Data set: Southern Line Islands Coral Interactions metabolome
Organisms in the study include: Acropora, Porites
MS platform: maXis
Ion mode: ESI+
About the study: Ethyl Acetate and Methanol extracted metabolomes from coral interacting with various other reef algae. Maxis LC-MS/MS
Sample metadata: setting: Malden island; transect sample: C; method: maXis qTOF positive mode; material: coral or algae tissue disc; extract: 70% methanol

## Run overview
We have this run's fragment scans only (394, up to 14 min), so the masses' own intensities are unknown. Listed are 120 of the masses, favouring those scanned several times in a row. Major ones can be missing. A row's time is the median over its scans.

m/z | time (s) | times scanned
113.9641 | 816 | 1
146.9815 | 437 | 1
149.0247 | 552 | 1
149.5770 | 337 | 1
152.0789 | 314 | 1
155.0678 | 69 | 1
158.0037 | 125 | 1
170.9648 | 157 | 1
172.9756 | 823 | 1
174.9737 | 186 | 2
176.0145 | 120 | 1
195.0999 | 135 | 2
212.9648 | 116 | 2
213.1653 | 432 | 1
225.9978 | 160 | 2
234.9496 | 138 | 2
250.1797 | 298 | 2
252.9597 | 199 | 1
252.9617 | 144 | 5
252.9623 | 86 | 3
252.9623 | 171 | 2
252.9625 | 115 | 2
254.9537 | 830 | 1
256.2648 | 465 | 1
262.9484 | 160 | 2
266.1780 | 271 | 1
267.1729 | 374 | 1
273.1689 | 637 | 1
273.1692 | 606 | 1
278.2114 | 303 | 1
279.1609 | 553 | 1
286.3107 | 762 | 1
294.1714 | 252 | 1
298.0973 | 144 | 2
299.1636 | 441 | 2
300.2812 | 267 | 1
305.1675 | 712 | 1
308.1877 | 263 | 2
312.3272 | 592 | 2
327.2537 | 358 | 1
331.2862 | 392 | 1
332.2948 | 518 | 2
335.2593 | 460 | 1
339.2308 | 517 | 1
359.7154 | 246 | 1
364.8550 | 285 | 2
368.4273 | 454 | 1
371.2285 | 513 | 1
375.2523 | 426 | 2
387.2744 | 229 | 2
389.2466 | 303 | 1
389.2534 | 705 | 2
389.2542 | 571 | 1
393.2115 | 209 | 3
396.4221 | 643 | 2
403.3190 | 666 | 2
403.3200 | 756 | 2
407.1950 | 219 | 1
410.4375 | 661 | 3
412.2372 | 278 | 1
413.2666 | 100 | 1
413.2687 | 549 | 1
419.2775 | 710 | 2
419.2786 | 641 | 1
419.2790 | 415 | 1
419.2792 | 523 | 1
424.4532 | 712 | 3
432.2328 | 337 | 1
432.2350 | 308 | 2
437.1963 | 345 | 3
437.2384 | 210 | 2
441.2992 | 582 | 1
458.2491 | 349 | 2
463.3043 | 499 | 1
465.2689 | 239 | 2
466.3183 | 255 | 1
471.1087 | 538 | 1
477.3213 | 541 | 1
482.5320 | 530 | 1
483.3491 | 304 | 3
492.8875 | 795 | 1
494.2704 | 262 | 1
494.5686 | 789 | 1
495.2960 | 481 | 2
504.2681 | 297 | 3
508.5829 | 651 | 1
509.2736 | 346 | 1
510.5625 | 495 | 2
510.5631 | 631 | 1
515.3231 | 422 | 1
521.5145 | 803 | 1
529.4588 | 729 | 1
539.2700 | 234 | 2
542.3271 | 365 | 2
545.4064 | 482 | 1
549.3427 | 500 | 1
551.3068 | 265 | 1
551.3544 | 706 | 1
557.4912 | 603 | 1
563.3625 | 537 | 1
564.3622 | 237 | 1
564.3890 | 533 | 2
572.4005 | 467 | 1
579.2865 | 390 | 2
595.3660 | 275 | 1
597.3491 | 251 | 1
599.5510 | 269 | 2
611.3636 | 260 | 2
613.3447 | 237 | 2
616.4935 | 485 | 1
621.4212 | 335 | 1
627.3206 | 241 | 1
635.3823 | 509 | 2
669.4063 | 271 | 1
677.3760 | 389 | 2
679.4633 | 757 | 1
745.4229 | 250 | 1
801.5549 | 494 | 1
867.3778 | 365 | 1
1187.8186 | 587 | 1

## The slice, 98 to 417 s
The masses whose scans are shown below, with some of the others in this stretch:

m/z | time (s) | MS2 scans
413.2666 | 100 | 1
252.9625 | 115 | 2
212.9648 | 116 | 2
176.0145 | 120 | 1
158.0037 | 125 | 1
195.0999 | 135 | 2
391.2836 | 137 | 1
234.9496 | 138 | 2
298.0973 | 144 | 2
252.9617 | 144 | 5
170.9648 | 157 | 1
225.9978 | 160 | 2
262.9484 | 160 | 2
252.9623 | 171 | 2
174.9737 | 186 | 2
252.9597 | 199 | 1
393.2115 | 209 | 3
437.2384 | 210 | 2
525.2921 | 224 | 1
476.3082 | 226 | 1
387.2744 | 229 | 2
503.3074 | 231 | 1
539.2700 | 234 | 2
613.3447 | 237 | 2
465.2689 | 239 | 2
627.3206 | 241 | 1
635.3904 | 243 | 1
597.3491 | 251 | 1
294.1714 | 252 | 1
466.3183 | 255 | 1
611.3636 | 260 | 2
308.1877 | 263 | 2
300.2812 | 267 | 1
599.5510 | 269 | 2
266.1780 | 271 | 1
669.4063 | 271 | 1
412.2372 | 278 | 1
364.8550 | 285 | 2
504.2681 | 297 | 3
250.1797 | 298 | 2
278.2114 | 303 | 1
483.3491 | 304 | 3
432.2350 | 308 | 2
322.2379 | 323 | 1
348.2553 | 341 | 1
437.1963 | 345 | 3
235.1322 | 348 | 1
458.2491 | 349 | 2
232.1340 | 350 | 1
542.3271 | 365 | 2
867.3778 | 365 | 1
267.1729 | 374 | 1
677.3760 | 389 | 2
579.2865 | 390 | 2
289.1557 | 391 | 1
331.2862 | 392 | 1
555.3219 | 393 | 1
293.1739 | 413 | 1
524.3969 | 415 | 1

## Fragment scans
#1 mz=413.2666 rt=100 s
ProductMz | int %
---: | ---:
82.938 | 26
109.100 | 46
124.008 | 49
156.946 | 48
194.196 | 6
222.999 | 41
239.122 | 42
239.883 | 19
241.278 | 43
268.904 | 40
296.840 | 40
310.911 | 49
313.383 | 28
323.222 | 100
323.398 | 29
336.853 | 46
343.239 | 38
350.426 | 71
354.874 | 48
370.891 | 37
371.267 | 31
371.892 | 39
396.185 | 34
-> Tentative composition C24H38NaO4+. This ion alone may not settle the call. Some main peaks are unassigned, so the spectrum may be mixed.

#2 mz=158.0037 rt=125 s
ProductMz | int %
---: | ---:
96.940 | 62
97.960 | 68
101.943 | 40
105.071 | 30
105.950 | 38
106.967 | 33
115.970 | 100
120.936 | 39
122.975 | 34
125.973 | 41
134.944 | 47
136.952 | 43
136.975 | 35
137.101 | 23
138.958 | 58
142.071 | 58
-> Reads as inorganic or metal-containing ion. A better scan would help confirm this.

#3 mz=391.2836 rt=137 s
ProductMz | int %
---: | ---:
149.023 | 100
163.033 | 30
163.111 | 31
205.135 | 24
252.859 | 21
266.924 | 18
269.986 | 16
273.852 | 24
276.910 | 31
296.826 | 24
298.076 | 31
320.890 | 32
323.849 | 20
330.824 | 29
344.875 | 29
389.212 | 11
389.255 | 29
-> Tentative composition C24H39O4+. Some main peaks are unassigned, so the spectrum may be mixed.

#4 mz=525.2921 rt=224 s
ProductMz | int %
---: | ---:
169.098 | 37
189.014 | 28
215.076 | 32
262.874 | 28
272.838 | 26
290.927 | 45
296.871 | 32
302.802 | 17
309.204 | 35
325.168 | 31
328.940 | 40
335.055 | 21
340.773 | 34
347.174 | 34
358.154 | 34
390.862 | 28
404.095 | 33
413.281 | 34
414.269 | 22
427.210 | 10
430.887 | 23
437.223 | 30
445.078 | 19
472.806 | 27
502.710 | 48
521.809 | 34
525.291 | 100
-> Tentative composition C22H46NaO12+. This ion alone may not settle the call. Some main peaks are unassigned, so the spectrum may be mixed.

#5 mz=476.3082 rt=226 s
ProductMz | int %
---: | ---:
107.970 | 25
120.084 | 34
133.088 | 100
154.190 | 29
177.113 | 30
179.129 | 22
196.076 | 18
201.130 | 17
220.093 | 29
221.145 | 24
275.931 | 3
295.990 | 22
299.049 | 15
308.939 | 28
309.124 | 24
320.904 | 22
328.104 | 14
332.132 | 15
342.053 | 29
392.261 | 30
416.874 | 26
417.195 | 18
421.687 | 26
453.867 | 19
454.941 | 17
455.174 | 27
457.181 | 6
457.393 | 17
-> Tentative composition C20H46NO11+. Some main peaks are unassigned, so the spectrum may be mixed.

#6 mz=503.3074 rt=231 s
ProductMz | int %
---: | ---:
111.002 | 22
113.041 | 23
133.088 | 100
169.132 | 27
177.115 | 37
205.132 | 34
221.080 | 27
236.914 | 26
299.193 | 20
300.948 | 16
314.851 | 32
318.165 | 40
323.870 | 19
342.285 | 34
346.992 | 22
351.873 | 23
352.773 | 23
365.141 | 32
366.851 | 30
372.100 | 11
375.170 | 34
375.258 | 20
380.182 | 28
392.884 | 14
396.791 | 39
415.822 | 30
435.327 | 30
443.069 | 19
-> Tentative composition C22H47O12+. This ion alone may not settle the call. Some main peaks are unassigned, so the spectrum may be mixed.

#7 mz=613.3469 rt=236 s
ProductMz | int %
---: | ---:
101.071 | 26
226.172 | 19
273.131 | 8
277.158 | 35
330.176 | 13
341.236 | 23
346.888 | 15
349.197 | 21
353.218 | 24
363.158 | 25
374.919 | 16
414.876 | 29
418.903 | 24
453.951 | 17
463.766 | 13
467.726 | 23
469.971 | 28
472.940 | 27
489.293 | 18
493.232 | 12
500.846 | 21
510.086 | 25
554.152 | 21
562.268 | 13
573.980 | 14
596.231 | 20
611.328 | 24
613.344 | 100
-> Tentative composition C26H54NaO14+. This ion alone may not settle the call. Some main peaks are unassigned, so the spectrum may be mixed.

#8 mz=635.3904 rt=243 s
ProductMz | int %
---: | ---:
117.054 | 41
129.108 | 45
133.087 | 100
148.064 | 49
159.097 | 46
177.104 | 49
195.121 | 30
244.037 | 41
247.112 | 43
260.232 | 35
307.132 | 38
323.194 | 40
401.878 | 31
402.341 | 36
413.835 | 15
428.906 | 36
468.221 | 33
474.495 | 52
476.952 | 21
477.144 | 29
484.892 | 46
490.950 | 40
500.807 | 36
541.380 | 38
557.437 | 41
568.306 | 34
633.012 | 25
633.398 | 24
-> Tentative composition C28H59O15+. This ion alone may not settle the call. Some main peaks are unassigned, so the spectrum may be mixed.

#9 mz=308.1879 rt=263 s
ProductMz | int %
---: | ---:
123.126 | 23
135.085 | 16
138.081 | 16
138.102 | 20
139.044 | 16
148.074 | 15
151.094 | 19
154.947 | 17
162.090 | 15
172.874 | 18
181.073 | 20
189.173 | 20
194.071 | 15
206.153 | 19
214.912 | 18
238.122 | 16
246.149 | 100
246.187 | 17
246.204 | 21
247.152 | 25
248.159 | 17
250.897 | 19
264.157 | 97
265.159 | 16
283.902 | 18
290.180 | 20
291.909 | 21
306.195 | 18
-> Tentative composition C17H26NO4+. Some main peaks are unassigned, so the spectrum may be mixed.

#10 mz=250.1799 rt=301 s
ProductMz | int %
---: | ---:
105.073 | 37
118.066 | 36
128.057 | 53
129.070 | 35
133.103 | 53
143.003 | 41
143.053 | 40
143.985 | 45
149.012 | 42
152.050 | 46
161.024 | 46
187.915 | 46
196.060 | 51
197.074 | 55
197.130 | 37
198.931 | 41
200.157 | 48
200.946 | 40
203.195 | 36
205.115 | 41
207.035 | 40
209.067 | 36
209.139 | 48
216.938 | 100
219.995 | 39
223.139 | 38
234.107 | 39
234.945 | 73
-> Tentative composition C15H24NO2+. Some main peaks are unassigned, so the spectrum may be mixed.

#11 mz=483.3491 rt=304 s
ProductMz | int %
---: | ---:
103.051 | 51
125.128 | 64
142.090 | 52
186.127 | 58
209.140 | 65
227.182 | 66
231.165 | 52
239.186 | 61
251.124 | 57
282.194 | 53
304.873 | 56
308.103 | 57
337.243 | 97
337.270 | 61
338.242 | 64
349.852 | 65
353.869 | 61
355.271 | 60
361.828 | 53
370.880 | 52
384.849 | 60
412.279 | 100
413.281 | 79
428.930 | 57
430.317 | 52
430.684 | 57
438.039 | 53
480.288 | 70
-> Tentative composition C26H47N2O6+. A better scan would help confirm this. Some main peaks are unassigned, so the spectrum may be mixed.

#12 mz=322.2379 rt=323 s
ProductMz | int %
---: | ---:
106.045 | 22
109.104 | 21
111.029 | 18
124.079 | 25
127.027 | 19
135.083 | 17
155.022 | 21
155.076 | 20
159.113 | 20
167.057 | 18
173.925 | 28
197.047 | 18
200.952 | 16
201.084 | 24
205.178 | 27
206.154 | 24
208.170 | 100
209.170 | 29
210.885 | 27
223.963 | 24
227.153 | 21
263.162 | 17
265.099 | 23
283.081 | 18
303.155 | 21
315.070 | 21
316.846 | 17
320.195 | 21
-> Tentative composition C19H32NO3+. Some main peaks are unassigned, so the spectrum may be mixed.

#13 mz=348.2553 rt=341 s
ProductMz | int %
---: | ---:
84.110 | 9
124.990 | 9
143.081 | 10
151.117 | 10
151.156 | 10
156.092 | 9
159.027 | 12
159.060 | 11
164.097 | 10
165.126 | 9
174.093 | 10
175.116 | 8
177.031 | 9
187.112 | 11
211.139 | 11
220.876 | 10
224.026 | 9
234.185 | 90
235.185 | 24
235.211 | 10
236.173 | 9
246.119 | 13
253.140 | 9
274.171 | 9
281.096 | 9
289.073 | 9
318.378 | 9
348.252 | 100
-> Tentative composition C21H34NO3+.

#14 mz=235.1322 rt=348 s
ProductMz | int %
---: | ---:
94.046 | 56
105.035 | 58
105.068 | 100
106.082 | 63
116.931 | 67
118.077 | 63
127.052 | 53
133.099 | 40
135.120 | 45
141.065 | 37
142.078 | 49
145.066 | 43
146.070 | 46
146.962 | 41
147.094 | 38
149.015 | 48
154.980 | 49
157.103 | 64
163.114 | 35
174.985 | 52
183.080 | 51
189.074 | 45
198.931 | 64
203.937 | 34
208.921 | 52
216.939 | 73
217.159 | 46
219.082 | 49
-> Tentative composition C14H19O3+. Some main peaks are unassigned, so the spectrum may be mixed.

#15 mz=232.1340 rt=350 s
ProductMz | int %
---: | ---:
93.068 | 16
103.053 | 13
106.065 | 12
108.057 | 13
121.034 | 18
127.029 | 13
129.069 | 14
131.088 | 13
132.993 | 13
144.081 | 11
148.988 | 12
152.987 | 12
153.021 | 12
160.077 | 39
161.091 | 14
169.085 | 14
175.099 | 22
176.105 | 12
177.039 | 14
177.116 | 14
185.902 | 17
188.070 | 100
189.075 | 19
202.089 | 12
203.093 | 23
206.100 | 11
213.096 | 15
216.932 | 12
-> [M+H]+ of C14H17NO2; best candidate, uncertain: 7-Diethylamino-4-methylcoumarin, CCN(CC)c1ccc2c(C)cc(=O)oc2c1.
Possible structures for C14H17NO2 [M+H]+ (probability):
7-Diethylamino-4-methylcoumarin, CCN(CC)c1ccc2c(C)cc(=O)oc2c1, p=0.58
7-(diethylamino)-3-methylchromen-2-one, CCN(CC)c1ccc2cc(C)c(=O)oc2c1, p=0.12
not listed, p=0.30
Fragment ions:
188.070 = C11H10NO2+ (loss of C3H8)
176.105 = C11H14NO+ (loss of C3H4O)
160.077 = C10H10NO+ (loss of C4H8O)
144.081 = C10H10N+ (loss of C4H8O2)
129.069 = C10H9+
106.065 = C7H8N+
103.053 = C8H7+
93.068 = C7H9+

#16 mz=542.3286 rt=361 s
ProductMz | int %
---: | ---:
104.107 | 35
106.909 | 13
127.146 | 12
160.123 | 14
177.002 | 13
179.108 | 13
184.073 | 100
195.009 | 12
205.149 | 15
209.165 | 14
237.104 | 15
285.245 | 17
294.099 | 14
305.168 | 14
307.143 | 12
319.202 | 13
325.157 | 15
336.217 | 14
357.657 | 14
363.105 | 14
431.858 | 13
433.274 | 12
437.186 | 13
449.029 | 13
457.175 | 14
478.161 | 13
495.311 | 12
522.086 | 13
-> Tentative composition C28H49NO7P+. A better scan would help confirm this.
Fragment ions:
433.274 = C22H42O6P+
336.217 = C19H30NO4+
325.157 = C17H26O4P+
319.202 = C16H32O4P+
184.073 = C5H15NO4P+
179.108 = C11H15O2+
104.107 = C5H14NO+

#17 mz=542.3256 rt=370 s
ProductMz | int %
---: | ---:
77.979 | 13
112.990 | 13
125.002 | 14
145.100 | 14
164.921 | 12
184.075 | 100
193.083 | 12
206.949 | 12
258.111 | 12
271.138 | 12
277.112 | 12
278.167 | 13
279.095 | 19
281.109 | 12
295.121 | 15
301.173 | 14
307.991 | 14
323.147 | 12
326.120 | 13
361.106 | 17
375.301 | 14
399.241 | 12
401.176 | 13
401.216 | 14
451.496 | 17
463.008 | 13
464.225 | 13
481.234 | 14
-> Tentative composition C28H49NO7P+.

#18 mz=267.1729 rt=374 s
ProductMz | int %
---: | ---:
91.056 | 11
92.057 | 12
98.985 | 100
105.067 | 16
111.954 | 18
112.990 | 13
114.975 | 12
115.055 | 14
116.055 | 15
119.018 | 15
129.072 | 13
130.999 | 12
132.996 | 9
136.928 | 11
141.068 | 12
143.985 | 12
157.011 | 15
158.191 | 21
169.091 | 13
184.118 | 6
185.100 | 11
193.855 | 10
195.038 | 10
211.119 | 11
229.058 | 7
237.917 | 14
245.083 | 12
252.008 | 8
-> Tentative composition C12H28O4P+. Some main peaks are unassigned, so the spectrum may be mixed.

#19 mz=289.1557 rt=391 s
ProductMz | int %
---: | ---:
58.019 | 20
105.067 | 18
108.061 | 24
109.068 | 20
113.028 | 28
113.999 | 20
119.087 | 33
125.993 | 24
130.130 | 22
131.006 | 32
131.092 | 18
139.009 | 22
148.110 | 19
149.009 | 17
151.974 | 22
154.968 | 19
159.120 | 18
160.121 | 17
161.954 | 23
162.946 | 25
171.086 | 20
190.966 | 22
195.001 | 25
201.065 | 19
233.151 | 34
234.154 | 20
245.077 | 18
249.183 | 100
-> Tentative composition C12H27NaO4P+. This ion alone may not settle the call. Some main peaks are unassigned, so the spectrum may be mixed.

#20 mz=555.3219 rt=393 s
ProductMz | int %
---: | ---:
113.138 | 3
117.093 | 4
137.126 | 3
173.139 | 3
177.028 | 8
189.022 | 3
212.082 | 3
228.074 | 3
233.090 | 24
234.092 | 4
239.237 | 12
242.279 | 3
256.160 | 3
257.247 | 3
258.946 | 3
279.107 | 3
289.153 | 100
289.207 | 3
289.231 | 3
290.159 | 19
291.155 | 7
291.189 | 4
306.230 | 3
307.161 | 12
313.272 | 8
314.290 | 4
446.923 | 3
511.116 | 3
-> Composition C24H54NaO8P2+; not identified further. A better scan would help confirm this.
Fragment ions:
313.272 = C19H37O3+
307.161 = C12H29NaO5P+
239.237 = C16H31O+
233.090 = C8H19NaO4P+
177.028 = C4H11NaO4P+

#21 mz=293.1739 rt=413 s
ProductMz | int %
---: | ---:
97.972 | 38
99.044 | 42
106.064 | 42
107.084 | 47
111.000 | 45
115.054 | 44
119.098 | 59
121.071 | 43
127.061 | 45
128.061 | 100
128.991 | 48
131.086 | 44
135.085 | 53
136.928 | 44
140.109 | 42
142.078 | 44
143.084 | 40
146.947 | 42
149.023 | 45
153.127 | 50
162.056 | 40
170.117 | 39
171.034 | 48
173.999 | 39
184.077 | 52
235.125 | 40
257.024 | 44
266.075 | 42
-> Tentative composition C17H25O4+. Some main peaks are unassigned, so the spectrum may be mixed.

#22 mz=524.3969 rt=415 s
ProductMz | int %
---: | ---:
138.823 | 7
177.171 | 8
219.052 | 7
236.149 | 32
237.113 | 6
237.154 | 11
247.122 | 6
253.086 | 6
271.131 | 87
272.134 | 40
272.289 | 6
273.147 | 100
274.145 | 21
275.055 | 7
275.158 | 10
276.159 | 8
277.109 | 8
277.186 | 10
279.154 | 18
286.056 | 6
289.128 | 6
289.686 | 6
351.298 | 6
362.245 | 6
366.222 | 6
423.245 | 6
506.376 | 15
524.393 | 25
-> Tentative composition C30H54NO6+. A better scan would help confirm this.
Fragment ions:
524.393 = precursor
277.109 = C15H17O5+
276.159 = C16H22NO3+
274.145 = C16H20NO3+
273.147 = C17H21O3+
271.131 = C17H19O3+
237.113 = C13H17O4+
236.149 = C10H22NO5+

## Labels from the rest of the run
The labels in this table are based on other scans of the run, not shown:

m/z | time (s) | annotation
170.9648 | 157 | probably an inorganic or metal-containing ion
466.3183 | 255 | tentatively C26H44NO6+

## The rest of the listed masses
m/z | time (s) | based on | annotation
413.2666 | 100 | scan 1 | tentatively C24H38NaO4+ (the spectrum may be mixed)
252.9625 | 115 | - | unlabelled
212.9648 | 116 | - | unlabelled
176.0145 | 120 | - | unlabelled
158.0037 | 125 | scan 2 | probably an inorganic or metal-containing ion
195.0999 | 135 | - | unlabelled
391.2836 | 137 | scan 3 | tentatively C24H39O4+ (the spectrum may be mixed)
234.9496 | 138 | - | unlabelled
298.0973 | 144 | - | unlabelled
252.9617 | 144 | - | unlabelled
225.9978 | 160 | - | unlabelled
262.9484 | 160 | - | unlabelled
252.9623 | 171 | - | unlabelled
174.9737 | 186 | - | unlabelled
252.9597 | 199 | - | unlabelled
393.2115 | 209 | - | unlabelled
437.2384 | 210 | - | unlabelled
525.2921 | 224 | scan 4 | tentatively C22H46NaO12+ (the spectrum may be mixed)
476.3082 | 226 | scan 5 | tentatively C20H46NO11+ (the spectrum may be mixed)
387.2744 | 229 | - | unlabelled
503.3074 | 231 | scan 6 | tentatively C22H47O12+ (the spectrum may be mixed)
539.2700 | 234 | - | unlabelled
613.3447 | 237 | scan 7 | tentatively C26H54NaO14+ (the spectrum may be mixed)
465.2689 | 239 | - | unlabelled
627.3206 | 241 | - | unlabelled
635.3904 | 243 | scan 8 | tentatively C28H59O15+ (the spectrum may be mixed)
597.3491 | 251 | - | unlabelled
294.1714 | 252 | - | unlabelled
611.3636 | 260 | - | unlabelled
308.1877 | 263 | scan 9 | tentatively C17H26NO4+ (the spectrum may be mixed)
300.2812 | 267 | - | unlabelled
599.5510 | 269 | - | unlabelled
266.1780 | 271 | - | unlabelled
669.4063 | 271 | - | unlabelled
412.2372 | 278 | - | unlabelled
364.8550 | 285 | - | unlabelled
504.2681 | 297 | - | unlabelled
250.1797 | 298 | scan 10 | tentatively C15H24NO2+ (the spectrum may be mixed)
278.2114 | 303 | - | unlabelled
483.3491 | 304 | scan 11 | tentatively C26H47N2O6+ (the spectrum may be mixed)
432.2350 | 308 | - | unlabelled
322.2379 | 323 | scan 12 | tentatively C19H32NO3+ (the spectrum may be mixed)
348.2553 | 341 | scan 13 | tentatively C21H34NO3+
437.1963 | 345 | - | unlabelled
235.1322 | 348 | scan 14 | tentatively C14H19O3+ (the spectrum may be mixed)
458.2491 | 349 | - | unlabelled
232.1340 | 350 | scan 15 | tentatively 7-Diethylamino-4-methylcoumarin, C14H17NO2 [M+H]+, usually a lab contaminant
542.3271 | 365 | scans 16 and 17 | tentatively C28H49NO7P+
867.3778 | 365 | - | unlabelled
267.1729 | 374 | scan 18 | tentatively C12H28O4P+ (the spectrum may be mixed)
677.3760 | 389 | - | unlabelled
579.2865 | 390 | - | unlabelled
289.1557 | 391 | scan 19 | tentatively C12H27NaO4P+ (the spectrum may be mixed)
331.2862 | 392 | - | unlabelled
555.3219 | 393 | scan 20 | probably C24H54NaO8P2+
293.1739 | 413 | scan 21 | tentatively C17H25O4+ (the spectrum may be mixed)
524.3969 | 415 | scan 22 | tentatively C30H54NO6+